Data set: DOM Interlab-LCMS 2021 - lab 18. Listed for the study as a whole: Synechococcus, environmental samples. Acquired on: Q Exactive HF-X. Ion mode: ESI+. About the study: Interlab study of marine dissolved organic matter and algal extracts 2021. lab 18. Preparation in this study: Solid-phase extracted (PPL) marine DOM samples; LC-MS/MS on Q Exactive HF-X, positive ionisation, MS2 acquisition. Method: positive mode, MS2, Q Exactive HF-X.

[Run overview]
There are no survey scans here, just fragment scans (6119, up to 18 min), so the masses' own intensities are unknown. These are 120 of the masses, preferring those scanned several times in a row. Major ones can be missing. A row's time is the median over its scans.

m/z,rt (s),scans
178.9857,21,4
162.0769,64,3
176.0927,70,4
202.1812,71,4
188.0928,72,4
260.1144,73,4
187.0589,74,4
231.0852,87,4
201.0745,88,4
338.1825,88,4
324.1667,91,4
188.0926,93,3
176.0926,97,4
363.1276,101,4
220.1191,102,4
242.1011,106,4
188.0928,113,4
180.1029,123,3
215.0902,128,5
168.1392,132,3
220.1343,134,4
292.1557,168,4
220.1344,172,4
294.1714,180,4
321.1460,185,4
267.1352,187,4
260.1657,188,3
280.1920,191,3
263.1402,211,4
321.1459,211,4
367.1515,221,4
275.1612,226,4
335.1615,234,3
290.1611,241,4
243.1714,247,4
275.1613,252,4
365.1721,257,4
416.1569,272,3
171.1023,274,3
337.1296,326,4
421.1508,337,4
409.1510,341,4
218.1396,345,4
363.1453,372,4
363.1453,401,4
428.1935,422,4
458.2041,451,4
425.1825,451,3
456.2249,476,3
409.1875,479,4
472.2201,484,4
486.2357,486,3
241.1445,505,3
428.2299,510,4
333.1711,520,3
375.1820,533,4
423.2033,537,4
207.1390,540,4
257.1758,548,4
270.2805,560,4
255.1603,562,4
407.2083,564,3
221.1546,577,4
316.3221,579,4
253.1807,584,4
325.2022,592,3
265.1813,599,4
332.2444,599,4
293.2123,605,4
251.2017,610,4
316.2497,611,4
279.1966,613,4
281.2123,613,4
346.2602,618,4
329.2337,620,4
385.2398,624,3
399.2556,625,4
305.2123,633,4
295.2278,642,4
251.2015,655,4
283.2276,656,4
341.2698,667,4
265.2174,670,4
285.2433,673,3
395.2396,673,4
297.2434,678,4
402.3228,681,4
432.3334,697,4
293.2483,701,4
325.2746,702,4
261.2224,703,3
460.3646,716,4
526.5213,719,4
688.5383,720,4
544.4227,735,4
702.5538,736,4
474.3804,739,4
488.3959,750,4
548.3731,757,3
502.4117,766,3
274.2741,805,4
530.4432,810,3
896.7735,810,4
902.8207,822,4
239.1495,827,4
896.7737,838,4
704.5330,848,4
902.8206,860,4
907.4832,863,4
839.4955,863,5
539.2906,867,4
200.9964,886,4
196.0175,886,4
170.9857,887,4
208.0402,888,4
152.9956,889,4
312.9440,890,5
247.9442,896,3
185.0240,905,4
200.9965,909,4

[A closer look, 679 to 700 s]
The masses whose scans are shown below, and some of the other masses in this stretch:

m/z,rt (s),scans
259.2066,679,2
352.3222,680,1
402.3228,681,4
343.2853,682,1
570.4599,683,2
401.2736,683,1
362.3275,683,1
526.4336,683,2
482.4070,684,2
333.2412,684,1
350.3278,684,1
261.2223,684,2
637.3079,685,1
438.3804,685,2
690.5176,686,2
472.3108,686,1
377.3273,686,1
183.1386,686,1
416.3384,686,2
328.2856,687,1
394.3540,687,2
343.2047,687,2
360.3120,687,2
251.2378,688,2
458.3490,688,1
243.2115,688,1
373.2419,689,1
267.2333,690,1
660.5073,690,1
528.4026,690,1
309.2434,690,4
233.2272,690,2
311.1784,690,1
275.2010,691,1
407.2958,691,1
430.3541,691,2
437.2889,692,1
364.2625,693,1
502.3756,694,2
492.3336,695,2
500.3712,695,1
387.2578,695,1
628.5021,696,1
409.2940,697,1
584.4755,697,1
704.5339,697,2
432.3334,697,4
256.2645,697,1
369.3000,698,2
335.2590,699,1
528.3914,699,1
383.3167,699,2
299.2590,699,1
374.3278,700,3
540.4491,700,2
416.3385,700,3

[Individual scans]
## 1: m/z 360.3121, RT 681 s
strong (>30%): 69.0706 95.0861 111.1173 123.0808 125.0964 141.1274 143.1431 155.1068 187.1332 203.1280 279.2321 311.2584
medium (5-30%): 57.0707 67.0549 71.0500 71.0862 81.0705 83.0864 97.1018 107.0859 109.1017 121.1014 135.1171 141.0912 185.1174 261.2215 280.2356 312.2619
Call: Likely formula C20H38O4 ([M+NH4]+, ion C20H42NO4+). (p = 0.89).
Assigned peaks:
57.0707 = C4H9+
67.0549 = C5H7+
69.0706 = C5H9+
71.0500 = C4H7O+
71.0862 = C5H11+
81.0705 = C6H9+
83.0864 = C6H11+
95.0861 = C7H11+
97.1018 = C7H13+
107.0859 = C8H11+
109.1017 = C8H13+
111.1173 = C8H15+
121.1014 = C9H13+
123.0808 = C8H11O+
125.0964 = C8H13O+
135.1171 = C10H15+
141.0912 = C8H13O2+
141.1274 = C9H17O+
143.1431 = C9H19O+
155.1068 = C9H15O2+
185.1174 = C10H17O3+
187.1332 = C10H19O3+ (loss of C10H23NO)
203.1280 = C10H19O4+ (loss of C10H23N)
261.2215 = C18H29O+
279.2321 = C18H31O2+
311.2584 = C19H35O3+

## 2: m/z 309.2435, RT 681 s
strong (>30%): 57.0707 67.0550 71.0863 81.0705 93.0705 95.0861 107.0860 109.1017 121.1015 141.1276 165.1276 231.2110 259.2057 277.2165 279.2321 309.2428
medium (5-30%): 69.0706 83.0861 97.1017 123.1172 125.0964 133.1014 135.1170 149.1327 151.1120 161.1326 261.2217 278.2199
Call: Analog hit: FA 18:1;O methyl ester | [M+H-H2O]+ | delta +13.9793 | +O -H2. Ion formula C19H33O3+. The scaffold is a hypothesis.
Assigned peaks:
57.0707 = C4H9+
67.0550 = C5H7+
69.0706 = C5H9+
71.0863 = C5H11+
81.0705 = C6H9+
83.0861 = C6H11+
93.0705 = C7H9+
95.0861 = C7H11+
97.1017 = C7H13+
107.0860 = C8H11+
109.1017 = C8H13+
121.1015 = C9H13+ (loss of C10H20O3)
123.1172 = C9H15+ (loss of C10H18O3)
125.0964 = C8H13O+ (loss of C11H20O2)
133.1014 = C10H13+ (loss of C9H20O3)
135.1170 = C10H15+ (loss of C9H18O3)
149.1327 = C11H17+ (loss of C8H16O3)
151.1120 = C10H15O+ (loss of C9H18O2)
161.1326 = C12H17+ (loss of C7H16O3)
165.1276 = C11H17O+ (loss of C8H16O2)
259.2057 = C18H27O+
277.2165 = C18H29O2+ (loss of CH4O)
309.2428 = precursor

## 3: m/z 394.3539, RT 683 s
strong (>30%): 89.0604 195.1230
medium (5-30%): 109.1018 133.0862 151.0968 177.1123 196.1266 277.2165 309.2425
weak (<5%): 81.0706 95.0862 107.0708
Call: Likely formula C21H44O5 ([M+NH4]+, ion C21H48NO5+). (p = 0.95).
Assigned peaks:
81.0706 = C6H9+
95.0862 = C7H11+
107.0708 = C4H11O3+
109.1018 = C8H13+
151.0968 = C6H15O4+
195.1230 = C8H19O5+ (loss of C13H29N)
Ranked candidates for C21H44O5 [M+NH4]+:
2-[2-[2-(2-tridecoxyethoxy)ethoxy]ethoxy]ethanol, CCCCCCCCCCCCCOCCOCCOCCOCCO: 0.13
2-[2-[2-(2-tridecan-7-yloxyethoxy)ethoxy]ethoxy]ethanol, CCCCCCC(CCCCCC)OCCOCCOCCOCCO: 0.06
CCCCCCCCCCCC(C)OCCOCCOCCOCCO (in silico): 0.04
none of these: 0.77

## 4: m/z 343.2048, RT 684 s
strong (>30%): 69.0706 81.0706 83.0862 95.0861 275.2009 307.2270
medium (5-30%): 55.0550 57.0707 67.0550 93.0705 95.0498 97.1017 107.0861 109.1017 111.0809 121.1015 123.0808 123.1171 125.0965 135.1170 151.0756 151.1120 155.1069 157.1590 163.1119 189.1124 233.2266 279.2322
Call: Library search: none. Formula: undetermined. Losses from the precursor: HCl to 307.2270. By mass alone: 135.1170 C10H15+, 123.1171 C9H15+, 121.1015 C9H13+, 111.0809 C7H11O+, 109.1017 C8H13+, 107.0861 C8H11+, 97.1017 C7H13+, 95.0861 C7H11+, 95.0498 C6H7O+, 93.0705 C7H9+, 83.0862 C6H11+, 81.0706 C6H9+, 69.0706 C5H9+, 67.0550 C5H7+, 57.0707 C4H9+, 55.0550 C4H7+.

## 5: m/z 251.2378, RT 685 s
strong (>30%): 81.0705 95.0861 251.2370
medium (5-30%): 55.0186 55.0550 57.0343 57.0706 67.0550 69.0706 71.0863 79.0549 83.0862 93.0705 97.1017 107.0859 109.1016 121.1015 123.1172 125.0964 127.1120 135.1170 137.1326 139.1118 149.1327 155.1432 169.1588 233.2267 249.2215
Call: The ion is C17H31O+. (p = 1.00).
Assigned peaks:
55.0186 = C3H3O+ (loss of C14H28)
55.0550 = C4H7+ (loss of C13H24O)
57.0343 = C3H5O+ (loss of C14H26)
57.0706 = C4H9+ (loss of C13H22O)
67.0550 = C5H7+ (loss of C12H24O)
69.0706 = C5H9+ (loss of C12H22O)
71.0863 = C5H11+ (loss of C12H20O)
79.0549 = C6H7+ (loss of C11H24O)
81.0705 = C6H9+ (loss of C11H22O)
83.0862 = C6H11+ (loss of C11H20O)
93.0705 = C7H9+ (loss of C10H22O)
95.0861 = C7H11+ (loss of C10H20O)
97.1017 = C7H13+ (loss of C10H18O)
107.0859 = C8H11+ (loss of C9H20O)
109.1016 = C8H13+ (loss of C9H18O)
121.1015 = C9H13+ (loss of C8H18O)
123.1172 = C9H15+ (loss of C8H16O)
125.0964 = C8H13O+ (loss of C9H18)
127.1120 = C8H15O+ (loss of C9H16)
135.1170 = C10H15+ (loss of C7H16O)
137.1326 = C10H17+ (loss of C7H14O)
139.1118 = C9H15O+ (loss of C8H16)
149.1327 = C11H17+ (loss of C6H14O)
155.1432 = C10H19O+ (loss of C7H12)
169.1588 = C11H21O+ (loss of C6H10)
233.2267 = C17H29+ (loss of H2O)
251.2370 = precursor

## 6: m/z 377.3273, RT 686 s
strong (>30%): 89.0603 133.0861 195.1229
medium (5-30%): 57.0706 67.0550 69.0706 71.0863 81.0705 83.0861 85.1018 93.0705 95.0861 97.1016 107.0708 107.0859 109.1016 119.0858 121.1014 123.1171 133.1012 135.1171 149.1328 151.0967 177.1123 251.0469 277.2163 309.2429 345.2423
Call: Appears at about the same time as scan 3, and the two masses fit one molecule, C21H44O5, as [M+NH4]+ there and [M+H]+ here. Tentatively 2-[2-[2-(2-tridecoxyethoxy)ethoxy]ethoxy]ethanol, CCCCCCCCCCCCCOCCOCCOCCOCCO or a related isomer (C21H44O5, [M+H]+). (p = 0.56).
Assigned peaks:
57.0706 = C4H9+
67.0550 = C5H7+
69.0706 = C5H9+
71.0863 = C5H11+
81.0705 = C6H9+
83.0861 = C6H11+
85.1018 = C6H13+
93.0705 = C7H9+
95.0861 = C7H11+
97.1016 = C7H13+
107.0708 = C4H11O3+
107.0859 = C8H11+
109.1016 = C8H13+
119.0858 = C9H11+
121.1014 = C9H13+
123.1171 = C9H15+
133.1012 = C10H13+
135.1171 = C10H15+
149.1328 = C11H17+
151.0967 = C6H15O4+
195.1229 = C8H19O5+ (loss of C13H26)

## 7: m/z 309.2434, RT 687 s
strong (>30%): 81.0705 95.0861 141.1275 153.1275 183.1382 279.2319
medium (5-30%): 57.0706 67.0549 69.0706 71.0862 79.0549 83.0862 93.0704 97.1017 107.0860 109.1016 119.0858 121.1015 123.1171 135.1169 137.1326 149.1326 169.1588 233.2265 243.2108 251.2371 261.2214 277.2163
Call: Level 3: related to the [M+H-H2O]+ ion of 8-hydroxy-8-(3-octyloxiran-2-yl)octanoic acid, CCCCCCCCC1OC1C(O)CCCCCCC(=O)O, with +C (+12.0000 Da). That gives C19H33O3+. Treat the relationship as a lead only.
Assigned peaks:
57.0706 = C4H9+
67.0549 = C5H7+
69.0706 = C5H9+
71.0862 = C5H11+
79.0549 = C6H7+
81.0705 = C6H9+
83.0862 = C6H11+
93.0704 = C7H9+
95.0861 = C7H11+
97.1017 = C7H13+
107.0860 = C8H11+
109.1016 = C8H13+
119.0858 = C9H11+ (loss of C10H22O3)
121.1015 = C9H13+ (loss of C10H20O3)
123.1171 = C9H15+ (loss of C10H18O3)
135.1169 = C10H15+ (loss of C9H18O3)
137.1326 = C10H17+ (loss of C9H16O3)
141.1275 = C9H17O+ (loss of C10H16O2)
149.1326 = C11H17+ (loss of C8H16O3)
153.1275 = C10H17O+ (loss of C9H16O2)
183.1382 = C11H19O2+ (loss of C8H14O)
233.2265 = C17H29+ (loss of C2H4O3)
243.2108 = C18H27+
251.2371 = C17H31O+ (loss of C2H2O2)
261.2214 = C18H29O+ (loss of CH4O2)
279.2319 = C18H31O2+ (loss of CH2O)

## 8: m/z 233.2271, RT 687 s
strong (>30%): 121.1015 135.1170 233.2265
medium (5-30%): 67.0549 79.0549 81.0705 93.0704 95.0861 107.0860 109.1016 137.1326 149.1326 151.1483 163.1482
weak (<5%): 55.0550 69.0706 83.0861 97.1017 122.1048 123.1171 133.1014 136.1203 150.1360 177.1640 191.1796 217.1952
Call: The ion is C17H29+. (p = 1.00).
Assigned peaks:
55.0550 = C4H7+ (loss of C13H22)
67.0549 = C5H7+ (loss of C12H22)
69.0706 = C5H9+ (loss of C12H20)
79.0549 = C6H7+ (loss of C11H22)
81.0705 = C6H9+ (loss of C11H20)
83.0861 = C6H11+ (loss of C11H18)
93.0704 = C7H9+ (loss of C10H20)
95.0861 = C7H11+ (loss of C10H18)
97.1017 = C7H13+ (loss of C10H16)
107.0860 = C8H11+ (loss of C9H18)
109.1016 = C8H13+ (loss of C9H16)
121.1015 = C9H13+ (loss of C8H16)
123.1171 = C9H15+ (loss of C8H14)
133.1014 = C10H13+ (loss of C7H16)
135.1170 = C10H15+ (loss of C7H14)
137.1326 = C10H17+ (loss of C7H12)
149.1326 = C11H17+ (loss of C6H12)
151.1483 = C11H19+ (loss of C6H10)
163.1482 = C12H19+ (loss of C5H10)
177.1640 = C13H21+ (loss of C4H8)
191.1796 = C14H23+ (loss of C3H6)
217.1952 = C16H25+ (loss of CH4)
233.2265 = precursor

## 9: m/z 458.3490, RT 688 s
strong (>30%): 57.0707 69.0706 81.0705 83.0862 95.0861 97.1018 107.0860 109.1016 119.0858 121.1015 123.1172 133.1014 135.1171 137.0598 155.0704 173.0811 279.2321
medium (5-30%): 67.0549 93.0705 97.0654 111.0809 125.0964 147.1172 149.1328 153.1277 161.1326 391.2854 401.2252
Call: Likely formula C25H44O6 ([M+NH4]+, ion C25H48NO6+). (p = 0.92).
Assigned peaks:
57.0707 = C4H9+
67.0549 = C5H7+
69.0706 = C5H9+
81.0705 = C6H9+
83.0862 = C6H11+
93.0705 = C7H9+
95.0861 = C7H11+
97.0654 = C6H9O+
97.1018 = C7H13+
107.0860 = C8H11+
109.1016 = C8H13+
111.0809 = C7H11O+
119.0858 = C9H11+
121.1015 = C9H13+
123.1172 = C9H15+
125.0964 = C8H13O+
133.1014 = C10H13+
135.1171 = C10H15+
137.0598 = C8H9O2+
147.1172 = C11H15+
149.1328 = C11H17+
153.1277 = C10H17O+
155.0704 = C8H11O3+
161.1326 = C12H17+
173.0811 = C8H13O4+
279.2321 = C18H31O2+ (loss of C7H17NO4)
391.2854 = C24H39O4+

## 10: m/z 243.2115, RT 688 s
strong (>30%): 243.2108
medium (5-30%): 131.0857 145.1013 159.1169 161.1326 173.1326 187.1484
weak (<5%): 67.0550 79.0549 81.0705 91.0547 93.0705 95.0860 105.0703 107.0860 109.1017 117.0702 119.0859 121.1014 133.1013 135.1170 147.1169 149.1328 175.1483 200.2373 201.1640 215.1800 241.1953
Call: The ion is C18H27+. (p = 1.00).
Assigned peaks:
67.0550 = C5H7+ (loss of C13H20)
79.0549 = C6H7+ (loss of C12H20)
81.0705 = C6H9+ (loss of C12H18)
91.0547 = C7H7+ (loss of C11H20)
93.0705 = C7H9+ (loss of C11H18)
95.0860 = C7H11+ (loss of C11H16)
105.0703 = C8H9+ (loss of C10H18)
107.0860 = C8H11+ (loss of C10H16)
109.1017 = C8H13+ (loss of C10H14)
117.0702 = C9H9+ (loss of C9H18)
119.0859 = C9H11+ (loss of C9H16)
121.1014 = C9H13+ (loss of C9H14)
131.0857 = C10H11+ (loss of C8H16)
133.1013 = C10H13+ (loss of C8H14)
135.1170 = C10H15+ (loss of C8H12)
145.1013 = C11H13+ (loss of C7H14)
147.1169 = C11H15+ (loss of C7H12)
149.1328 = C11H17+ (loss of C7H10)
159.1169 = C12H15+ (loss of C6H12)
161.1326 = C12H17+ (loss of C6H10)
173.1326 = C13H17+ (loss of C5H10)
175.1483 = C13H19+ (loss of C5H8)
187.1484 = C14H19+ (loss of C4H8)
201.1640 = C15H21+ (loss of C3H6)
215.1800 = C16H23+ (loss of C2H4)
243.2108 = precursor
Ranked candidates for C18H28O [M+H-H2O]+:
CCC=CCC=CCC=CC=CC(O)CC=CCC (in silico): 0.04
CCC=CCC=CC=CC(O)CC=CCC=CCC (in silico): 0.03
CCC=CCC=CCC=CCC=CC=CC(O)CC (in silico): 0.03
none of these: 0.90

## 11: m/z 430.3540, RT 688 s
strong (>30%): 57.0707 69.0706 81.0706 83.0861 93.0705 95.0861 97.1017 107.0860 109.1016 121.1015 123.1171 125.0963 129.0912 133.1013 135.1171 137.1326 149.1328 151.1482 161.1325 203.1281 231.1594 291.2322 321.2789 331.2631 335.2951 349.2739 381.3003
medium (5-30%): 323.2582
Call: Likely formula C24H44O5 ([M+NH4]+, ion C24H48NO5+). (p = 0.96).
Assigned peaks:
57.0707 = C4H9+
69.0706 = C5H9+
81.0706 = C6H9+
83.0861 = C6H11+
93.0705 = C7H9+
95.0861 = C7H11+
97.1017 = C7H13+
107.0860 = C8H11+
109.1016 = C8H13+
121.1015 = C9H13+
123.1171 = C9H15+
125.0963 = C8H13O+
129.0912 = C7H13O2+
133.1013 = C10H13+
135.1171 = C10H15+
137.1326 = C10H17+
149.1328 = C11H17+
151.1482 = C11H19+
161.1325 = C12H17+
203.1281 = C10H19O4+
231.1594 = C12H23O4+ (loss of C12H25NO)
321.2789 = C21H37O2+
331.2631 = C22H35O2+
335.2951 = C22H39O2+
349.2739 = C22H37O3+
381.3003 = C23H41O4+

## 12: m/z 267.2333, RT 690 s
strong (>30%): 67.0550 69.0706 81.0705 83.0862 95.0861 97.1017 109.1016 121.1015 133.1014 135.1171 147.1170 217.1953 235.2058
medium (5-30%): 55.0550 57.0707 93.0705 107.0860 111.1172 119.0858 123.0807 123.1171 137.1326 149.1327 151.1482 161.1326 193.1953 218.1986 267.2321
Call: The ion is C17H31O2+. (p = 1.00).
Assigned peaks:
55.0550 = C4H7+
57.0707 = C4H9+
67.0550 = C5H7+
69.0706 = C5H9+ (loss of C12H22O2)
81.0705 = C6H9+ (loss of C11H22O2)
83.0862 = C6H11+ (loss of C11H20O2)
93.0705 = C7H9+ (loss of C10H22O2)
95.0861 = C7H11+ (loss of C10H20O2)
97.1017 = C7H13+ (loss of C10H18O2)
107.0860 = C8H11+ (loss of C9H20O2)
109.1016 = C8H13+ (loss of C9H18O2)
111.1172 = C8H15+ (loss of C9H16O2)
119.0858 = C9H11+
121.1015 = C9H13+ (loss of C8H18O2)
123.0807 = C8H11O+ (loss of C9H20O)
123.1171 = C9H15+ (loss of C8H16O2)
133.1014 = C10H13+
135.1171 = C10H15+ (loss of C7H16O2)
137.1326 = C10H17+ (loss of C7H14O2)
149.1327 = C11H17+ (loss of C6H14O2)
151.1482 = C11H19+ (loss of C6H12O2)
193.1953 = C14H25+ (loss of C3H6O2)
217.1953 = C16H25+
235.2058 = C16H27O+ (loss of CH4O)
267.2321 = precursor

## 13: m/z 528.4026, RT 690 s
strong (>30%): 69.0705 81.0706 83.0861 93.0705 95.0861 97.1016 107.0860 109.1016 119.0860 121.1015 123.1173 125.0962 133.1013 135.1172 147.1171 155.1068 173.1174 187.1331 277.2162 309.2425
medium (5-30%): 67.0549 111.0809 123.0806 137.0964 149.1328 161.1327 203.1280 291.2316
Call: Best ion formula, uncertain: C28H54N3O6+. (p = 0.56).
Assigned peaks:
67.0549 = C5H7+
69.0705 = C5H9+
81.0706 = C6H9+
83.0861 = C6H11+
93.0705 = C7H9+
95.0861 = C7H11+
97.1016 = C7H13+
107.0860 = C8H11+
109.1016 = C8H13+
111.0809 = C7H11O+
119.0860 = C9H11+
121.1015 = C9H13+
123.0806 = C8H11O+
123.1173 = C9H15+
125.0962 = C8H13O+
133.1013 = C10H13+
135.1172 = C10H15+
137.0964 = C9H13O+
147.1171 = C11H15+
149.1328 = C11H17+
155.1068 = C9H15O2+
161.1327 = C12H17+
173.1174 = C9H17O3+
187.1331 = C10H19O3+
203.1280 = C10H19O4+
277.2162 = C18H29O2+
291.2316 = C19H31O2+
309.2425 = C19H33O3+

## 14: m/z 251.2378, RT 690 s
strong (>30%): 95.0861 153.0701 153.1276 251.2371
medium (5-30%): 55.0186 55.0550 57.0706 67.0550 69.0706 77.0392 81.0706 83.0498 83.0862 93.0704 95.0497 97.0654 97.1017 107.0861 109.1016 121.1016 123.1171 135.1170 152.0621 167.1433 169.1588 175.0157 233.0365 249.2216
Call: The ion is C17H31O+. (p = 0.99).
Assigned peaks:
55.0186 = C3H3O+ (loss of C14H28)
55.0550 = C4H7+ (loss of C13H24O)
57.0706 = C4H9+ (loss of C13H22O)
67.0550 = C5H7+ (loss of C12H24O)
69.0706 = C5H9+ (loss of C12H22O)
77.0392 = C6H5+
81.0706 = C6H9+ (loss of C11H22O)
83.0498 = C5H7O+ (loss of C12H24)
83.0862 = C6H11+ (loss of C11H20O)
93.0704 = C7H9+ (loss of C10H22O)
95.0497 = C6H7O+ (loss of C11H24)
95.0861 = C7H11+ (loss of C10H20O)
97.0654 = C6H9O+ (loss of C11H22)
97.1017 = C7H13+ (loss of C10H18O)
107.0861 = C8H11+ (loss of C9H20O)
109.1016 = C8H13+ (loss of C9H18O)
121.1016 = C9H13+ (loss of C8H18O)
123.1171 = C9H15+ (loss of C8H16O)
135.1170 = C10H15+ (loss of C7H16O)
153.1276 = C10H17O+ (loss of C7H14)
167.1433 = C11H19O+ (loss of C6H12)
169.1588 = C11H21O+ (loss of C6H10)
251.2371 = precursor

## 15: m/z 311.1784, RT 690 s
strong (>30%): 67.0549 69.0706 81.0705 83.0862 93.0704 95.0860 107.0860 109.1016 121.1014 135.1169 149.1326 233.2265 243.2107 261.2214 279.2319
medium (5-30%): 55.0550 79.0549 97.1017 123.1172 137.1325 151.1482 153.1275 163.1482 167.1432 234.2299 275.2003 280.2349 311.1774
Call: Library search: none. Formula: undetermined. Losses from the precursor: HCl to 275.2003. By mass alone: 163.1482 C12H19+, 151.1482 C11H19+, 149.1326 C11H17+, 137.1325 C10H17+, 135.1169 C10H15+, 123.1172 C9H15+, 121.1014 C9H13+, 109.1016 C8H13+, 107.0860 C8H11+, 97.1017 C7H13+, 95.0860 C7H11+, 93.0704 C7H9+, 83.0862 C6H11+, 81.0705 C6H9+, 79.0549 C6H7+, 69.0706 C5H9+, 67.0549 C5H7+, 55.0550 C4H7+.

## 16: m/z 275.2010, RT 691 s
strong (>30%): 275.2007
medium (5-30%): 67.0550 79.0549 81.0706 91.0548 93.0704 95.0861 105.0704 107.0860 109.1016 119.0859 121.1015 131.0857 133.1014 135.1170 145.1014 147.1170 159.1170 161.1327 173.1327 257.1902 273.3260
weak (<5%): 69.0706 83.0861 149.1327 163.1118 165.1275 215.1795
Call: The ion is C18H27O2+. (p = 1.00).
Assigned peaks:
67.0550 = C5H7+
69.0706 = C5H9+
79.0549 = C6H7+ (loss of C12H20O2)
81.0706 = C6H9+ (loss of C12H18O2)
83.0861 = C6H11+ (loss of C12H16O2)
91.0548 = C7H7+ (loss of C11H20O2)
93.0704 = C7H9+ (loss of C11H18O2)
95.0861 = C7H11+ (loss of C11H16O2)
105.0704 = C8H9+ (loss of C10H18O2)
107.0860 = C8H11+ (loss of C10H16O2)
109.1016 = C8H13+ (loss of C10H14O2)
119.0859 = C9H11+ (loss of C9H16O2)
121.1015 = C9H13+ (loss of C9H14O2)
131.0857 = C10H11+ (loss of C8H16O2)
133.1014 = C10H13+ (loss of C8H14O2)
135.1170 = C10H15+ (loss of C8H12O2)
145.1014 = C11H13+ (loss of C7H14O2)
147.1170 = C11H15+ (loss of C7H12O2)
149.1327 = C11H17+ (loss of C7H10O2)
159.1170 = C12H15+ (loss of C6H12O2)
161.1327 = C12H17+ (loss of C6H10O2)
163.1118 = C11H15O+ (loss of C7H12O)
165.1275 = C11H17O+ (loss of C7H10O)
173.1327 = C13H17+ (loss of C5H10O2)
215.1795 = C16H23+ (loss of C2H4O2)
257.1902 = C18H25O+ (loss of H2O)
275.2007 = precursor

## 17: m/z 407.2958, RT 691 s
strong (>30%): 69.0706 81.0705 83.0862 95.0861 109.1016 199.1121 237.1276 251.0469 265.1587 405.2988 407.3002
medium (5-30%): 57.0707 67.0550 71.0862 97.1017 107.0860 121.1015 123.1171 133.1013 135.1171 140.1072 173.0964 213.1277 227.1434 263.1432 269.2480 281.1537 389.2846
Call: Likely formula C28H38O2 ([M+H]+, ion C28H39O2+). (p = 0.84).
Assigned peaks:
57.0707 = C4H9+
67.0550 = C5H7+
69.0706 = C5H9+
71.0862 = C5H11+
81.0705 = C6H9+
83.0862 = C6H11+
95.0861 = C7H11+
97.1017 = C7H13+
107.0860 = C8H11+
109.1016 = C8H13+
121.1015 = C9H13+
123.1171 = C9H15+
133.1013 = C10H13+
135.1171 = C10H15+
173.0964 = C12H13O+
199.1121 = C14H15O+
213.1277 = C15H17O+ (loss of C13H22O)
227.1434 = C16H19O+ (loss of C12H20O)
237.1276 = C17H17O+ (loss of C11H22O)
263.1432 = C19H19O+ (loss of C9H20O)
265.1587 = C19H21O+ (loss of C9H18O)
269.2480 = C17H33O2+ (loss of C11H6)
281.1537 = C19H21O2+ (loss of C9H18)
389.2846 = C28H37O+ (loss of H2O)
407.3002 = precursor

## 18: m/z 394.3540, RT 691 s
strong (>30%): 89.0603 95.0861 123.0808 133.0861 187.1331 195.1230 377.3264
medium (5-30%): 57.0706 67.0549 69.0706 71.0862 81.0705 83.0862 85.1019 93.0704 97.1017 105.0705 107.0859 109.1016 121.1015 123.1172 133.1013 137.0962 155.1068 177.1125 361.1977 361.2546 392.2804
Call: Appears at about the same time as scan 6, and the two masses fit one molecule, C21H44O5, as [M+H]+ there and [M+NH4]+ here. That would make the ion C21H48NO5+.
Assigned peaks:
57.0706 = C4H9+
67.0549 = C5H7+
69.0706 = C5H9+
71.0862 = C5H11+
81.0705 = C6H9+
83.0862 = C6H11+
85.1019 = C6H13+
93.0704 = C7H9+
95.0861 = C7H11+
97.1017 = C7H13+
105.0705 = C8H9+
107.0859 = C8H11+
109.1016 = C8H13+
121.1015 = C9H13+
123.0808 = C8H11O+
123.1172 = C9H15+
133.1013 = C10H13+
137.0962 = C9H13O+
155.1068 = C9H15O2+
187.1331 = C10H19O3+
195.1230 = C8H19O5+ (loss of C13H29N)
377.3264 = C21H45O5+ (loss of NH3)
Ranked candidates for C21H44O5 [M+NH4]+:
2-[2-[2-(2-tridecoxyethoxy)ethoxy]ethoxy]ethanol, CCCCCCCCCCCCCOCCOCCOCCOCCO: 0.38
2-[2-[2-[2-(11-methyldodecoxy)ethoxy]ethoxy]ethoxy]ethanol, CC(C)CCCCCCCCCCOCCOCCOCCOCCO: 0.04
none of these: 0.58

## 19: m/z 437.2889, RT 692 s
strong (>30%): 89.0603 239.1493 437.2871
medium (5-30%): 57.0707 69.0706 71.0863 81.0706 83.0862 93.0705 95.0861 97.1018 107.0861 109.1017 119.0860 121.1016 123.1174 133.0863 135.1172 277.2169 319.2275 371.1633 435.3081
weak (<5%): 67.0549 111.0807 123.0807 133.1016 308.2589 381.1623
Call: Likely formula C23H42O6 ([M+Na]+, ion C23H42NaO6+). Another ion of the same compound would help confirm this. (p = 0.73).
Assigned peaks:
57.0707 = C4H9+
67.0549 = C5H7+
69.0706 = C5H9+
71.0863 = C5H11+
81.0706 = C6H9+
83.0862 = C6H11+
93.0705 = C7H9+
95.0861 = C7H11+
97.1018 = C7H13+
107.0861 = C8H11+
109.1017 = C8H13+
111.0807 = C7H11O+
119.0860 = C9H11+
121.1016 = C9H13+
123.0807 = C8H11O+
123.1174 = C9H15+
133.1016 = C10H13+
135.1172 = C10H15+
239.1493 = C10H23O6+ (loss of C13H19Na)
277.2169 = C18H29O2+
319.2275 = C20H31O3+
437.2871 = precursor

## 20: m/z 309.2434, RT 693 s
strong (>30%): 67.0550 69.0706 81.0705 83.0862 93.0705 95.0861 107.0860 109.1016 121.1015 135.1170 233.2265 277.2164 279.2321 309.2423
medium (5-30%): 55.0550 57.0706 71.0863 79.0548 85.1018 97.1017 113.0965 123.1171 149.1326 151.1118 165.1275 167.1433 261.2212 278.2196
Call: The ion is C19H33O3+. (p = 1.00). Likely class: Fatty Acyls.
Assigned peaks:
55.0550 = C4H7+
57.0706 = C4H9+
67.0550 = C5H7+
69.0706 = C5H9+
71.0863 = C5H11+
79.0548 = C6H7+
81.0705 = C6H9+
83.0862 = C6H11+
85.1018 = C6H13+
93.0705 = C7H9+
95.0861 = C7H11+
97.1017 = C7H13+
107.0860 = C8H11+
109.1016 = C8H13+
113.0965 = C7H13O+ (loss of C12H20O2)
121.1015 = C9H13+ (loss of C10H20O3)
123.1171 = C9H15+ (loss of C10H18O3)
135.1170 = C10H15+ (loss of C9H18O3)
149.1326 = C11H17+ (loss of C8H16O3)
151.1118 = C10H15O+ (loss of C9H18O2)
165.1275 = C11H17O+ (loss of C8H16O2)
167.1433 = C11H19O+ (loss of C8H14O2)
233.2265 = C17H29+ (loss of C2H4O3)
261.2212 = C18H29O+ (loss of CH4O2)
277.2164 = C18H29O2+ (loss of CH4O)
279.2321 = C18H31O2+ (loss of CH2O)
309.2423 = precursor

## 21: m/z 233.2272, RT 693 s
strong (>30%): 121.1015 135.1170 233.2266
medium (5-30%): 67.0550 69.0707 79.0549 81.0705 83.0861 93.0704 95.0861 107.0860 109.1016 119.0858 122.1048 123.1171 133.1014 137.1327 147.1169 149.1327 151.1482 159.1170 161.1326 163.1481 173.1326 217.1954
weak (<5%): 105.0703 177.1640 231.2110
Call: The ion is C17H29+. (p = 1.00).
Assigned peaks:
67.0550 = C5H7+ (loss of C12H22)
69.0707 = C5H9+ (loss of C12H20)
79.0549 = C6H7+ (loss of C11H22)
81.0705 = C6H9+ (loss of C11H20)
83.0861 = C6H11+ (loss of C11H18)
93.0704 = C7H9+ (loss of C10H20)
95.0861 = C7H11+ (loss of C10H18)
105.0703 = C8H9+ (loss of C9H20)
107.0860 = C8H11+ (loss of C9H18)
109.1016 = C8H13+ (loss of C9H16)
119.0858 = C9H11+ (loss of C8H18)
121.1015 = C9H13+ (loss of C8H16)
123.1171 = C9H15+ (loss of C8H14)
133.1014 = C10H13+ (loss of C7H16)
135.1170 = C10H15+ (loss of C7H14)
137.1327 = C10H17+ (loss of C7H12)
147.1169 = C11H15+ (loss of C6H14)
149.1327 = C11H17+ (loss of C6H12)
151.1482 = C11H19+ (loss of C6H10)
161.1326 = C12H17+ (loss of C5H12)
163.1481 = C12H19+ (loss of C5H10)
177.1640 = C13H21+ (loss of C4H8)
217.1954 = C16H25+ (loss of CH4)
233.2266 = precursor

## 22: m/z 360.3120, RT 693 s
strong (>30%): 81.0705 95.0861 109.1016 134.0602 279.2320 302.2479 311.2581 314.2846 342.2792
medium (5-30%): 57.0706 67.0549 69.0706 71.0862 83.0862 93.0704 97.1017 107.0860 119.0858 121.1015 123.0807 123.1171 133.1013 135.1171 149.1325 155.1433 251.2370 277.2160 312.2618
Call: Best ion formula, uncertain: C20H42NO4+. (p = 0.56).
Assigned peaks:
57.0706 = C4H9+
67.0549 = C5H7+
69.0706 = C5H9+
71.0862 = C5H11+
81.0705 = C6H9+
83.0862 = C6H11+
93.0704 = C7H9+
95.0861 = C7H11+
97.1017 = C7H13+
107.0860 = C8H11+
109.1016 = C8H13+
119.0858 = C9H11+
121.1015 = C9H13+
123.0807 = C8H11O+
123.1171 = C9H15+
133.1013 = C10H13+
135.1171 = C10H15+
149.1325 = C11H17+
155.1433 = C10H19O+
251.2370 = C17H31O+
279.2320 = C18H31O2+
311.2581 = C19H35O3+

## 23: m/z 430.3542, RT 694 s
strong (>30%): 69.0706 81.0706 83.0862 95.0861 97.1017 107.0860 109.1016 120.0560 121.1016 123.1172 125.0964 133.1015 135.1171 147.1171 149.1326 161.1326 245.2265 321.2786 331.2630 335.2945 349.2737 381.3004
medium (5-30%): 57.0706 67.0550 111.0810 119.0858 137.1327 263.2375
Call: Likely formula C24H44O5 ([M+NH4]+, ion C24H48NO5+). (p = 0.97).
Assigned peaks:
57.0706 = C4H9+
67.0550 = C5H7+
69.0706 = C5H9+
81.0706 = C6H9+
83.0862 = C6H11+
95.0861 = C7H11+
97.1017 = C7H13+
107.0860 = C8H11+
109.1016 = C8H13+
111.0810 = C7H11O+
119.0858 = C9H11+
121.1016 = C9H13+
123.1172 = C9H15+
125.0964 = C8H13O+
133.1015 = C10H13+
135.1171 = C10H15+
137.1327 = C10H17+
147.1171 = C11H15+
149.1326 = C11H17+
161.1326 = C12H17+
321.2786 = C21H37O2+
331.2630 = C22H35O2+
335.2945 = C22H39O2+
349.2737 = C22H37O3+
381.3004 = C23H41O4+

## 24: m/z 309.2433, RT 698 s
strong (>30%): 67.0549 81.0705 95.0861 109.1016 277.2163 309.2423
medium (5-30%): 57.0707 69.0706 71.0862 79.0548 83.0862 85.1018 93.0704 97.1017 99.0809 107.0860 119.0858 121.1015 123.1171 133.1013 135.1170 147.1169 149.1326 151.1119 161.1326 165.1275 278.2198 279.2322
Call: The ion is C19H33O3+. (p = 1.00).
Assigned peaks:
57.0707 = C4H9+
67.0549 = C5H7+
69.0706 = C5H9+
71.0862 = C5H11+
79.0548 = C6H7+
81.0705 = C6H9+
83.0862 = C6H11+
85.1018 = C6H13+
93.0704 = C7H9+
95.0861 = C7H11+
97.1017 = C7H13+
99.0809 = C6H11O+
107.0860 = C8H11+
109.1016 = C8H13+
119.0858 = C9H11+ (loss of C10H22O3)
121.1015 = C9H13+ (loss of C10H20O3)
123.1171 = C9H15+ (loss of C10H18O3)
133.1013 = C10H13+ (loss of C9H20O3)
135.1170 = C10H15+ (loss of C9H18O3)
147.1169 = C11H15+ (loss of C8H18O3)
149.1326 = C11H17+ (loss of C8H16O3)
151.1119 = C10H15O+ (loss of C9H18O2)
161.1326 = C12H17+ (loss of C7H16O3)
165.1275 = C11H17O+ (loss of C8H16O2)
277.2163 = C18H29O2+ (loss of CH4O)
279.2322 = C18H31O2+ (loss of CH2O)
309.2423 = precursor

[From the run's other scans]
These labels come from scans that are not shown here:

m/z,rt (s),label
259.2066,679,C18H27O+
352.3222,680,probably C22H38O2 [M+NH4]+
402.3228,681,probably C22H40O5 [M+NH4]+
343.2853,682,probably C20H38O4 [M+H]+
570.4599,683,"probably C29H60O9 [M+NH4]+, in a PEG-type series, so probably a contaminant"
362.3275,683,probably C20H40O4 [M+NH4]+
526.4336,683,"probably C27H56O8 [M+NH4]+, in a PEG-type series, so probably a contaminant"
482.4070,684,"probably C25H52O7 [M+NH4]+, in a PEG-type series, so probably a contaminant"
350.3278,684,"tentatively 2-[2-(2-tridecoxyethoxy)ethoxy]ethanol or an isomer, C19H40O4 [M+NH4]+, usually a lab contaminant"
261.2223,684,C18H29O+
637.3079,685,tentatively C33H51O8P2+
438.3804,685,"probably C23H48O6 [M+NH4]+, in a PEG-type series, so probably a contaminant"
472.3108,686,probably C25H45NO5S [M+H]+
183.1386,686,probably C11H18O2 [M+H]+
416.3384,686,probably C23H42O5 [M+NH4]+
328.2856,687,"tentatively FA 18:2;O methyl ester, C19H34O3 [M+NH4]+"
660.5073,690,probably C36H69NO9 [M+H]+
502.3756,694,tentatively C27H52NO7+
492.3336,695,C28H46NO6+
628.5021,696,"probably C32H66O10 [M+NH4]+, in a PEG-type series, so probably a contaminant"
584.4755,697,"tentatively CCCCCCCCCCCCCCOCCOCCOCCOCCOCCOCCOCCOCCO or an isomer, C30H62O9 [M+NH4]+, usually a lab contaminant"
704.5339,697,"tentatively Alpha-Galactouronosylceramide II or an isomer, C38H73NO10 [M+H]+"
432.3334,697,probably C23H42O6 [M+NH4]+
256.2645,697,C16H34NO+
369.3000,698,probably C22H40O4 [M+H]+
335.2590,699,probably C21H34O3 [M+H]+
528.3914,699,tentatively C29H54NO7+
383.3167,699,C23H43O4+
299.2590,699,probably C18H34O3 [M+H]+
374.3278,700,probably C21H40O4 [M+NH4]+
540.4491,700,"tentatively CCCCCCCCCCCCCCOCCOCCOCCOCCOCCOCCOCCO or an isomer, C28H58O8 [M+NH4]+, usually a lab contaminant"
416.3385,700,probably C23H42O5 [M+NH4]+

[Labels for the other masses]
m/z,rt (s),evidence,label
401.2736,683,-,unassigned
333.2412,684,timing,probably [M+Na]+ of the molecule that gives 328.2856 (tentatively FA 18:2;O methyl ester)
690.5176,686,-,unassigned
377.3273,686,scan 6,"tentatively 2-[2-[2-(2-tridecoxyethoxy)ethoxy]ethoxy]ethanol or an isomer, C21H44O5 [M+H]+, usually a lab contaminant"
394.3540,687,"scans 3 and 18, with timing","probably [M+NH4]+ of the molecule that gives 377.3273 (C21H44O5), usually a lab contaminant"
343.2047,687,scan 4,unassigned
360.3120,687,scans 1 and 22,probably C20H38O4 [M+NH4]+
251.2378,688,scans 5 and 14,C17H31O+
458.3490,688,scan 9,probably C25H44O6 [M+NH4]+
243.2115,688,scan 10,C18H27+
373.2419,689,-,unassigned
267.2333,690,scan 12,C17H31O2+
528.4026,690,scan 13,tentatively C28H54N3O6+
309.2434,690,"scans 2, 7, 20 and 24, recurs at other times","C19H33O3+ (perhaps background, or a peak's tail)"
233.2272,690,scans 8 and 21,C17H29+
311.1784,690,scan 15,unassigned
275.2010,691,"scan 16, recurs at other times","C18H27O2+ (perhaps background, or a peak's tail)"
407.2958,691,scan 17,probably C28H38O2 [M+H]+
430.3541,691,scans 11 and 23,probably C24H44O5 [M+NH4]+
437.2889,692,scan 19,probably C23H42O6 [M+Na]+
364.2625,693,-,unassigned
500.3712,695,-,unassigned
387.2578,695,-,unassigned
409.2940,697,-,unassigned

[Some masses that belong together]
- At 686 s, 2 masses probably come from one molecule, tentatively 2-[2-[2-(2-tridecoxyethoxy)ethoxy]ethoxy]ethanol or an isomer (C21H44O5), usually a lab contaminant: 377.3273 [M+H]+ and 394.3540 [M+NH4]+.
- At 687 s, 2 masses probably come from one molecule, tentatively FA 18:2;O methyl ester (C19H34O3): 328.2856 [M+NH4]+ and 333.2412 [M+Na]+.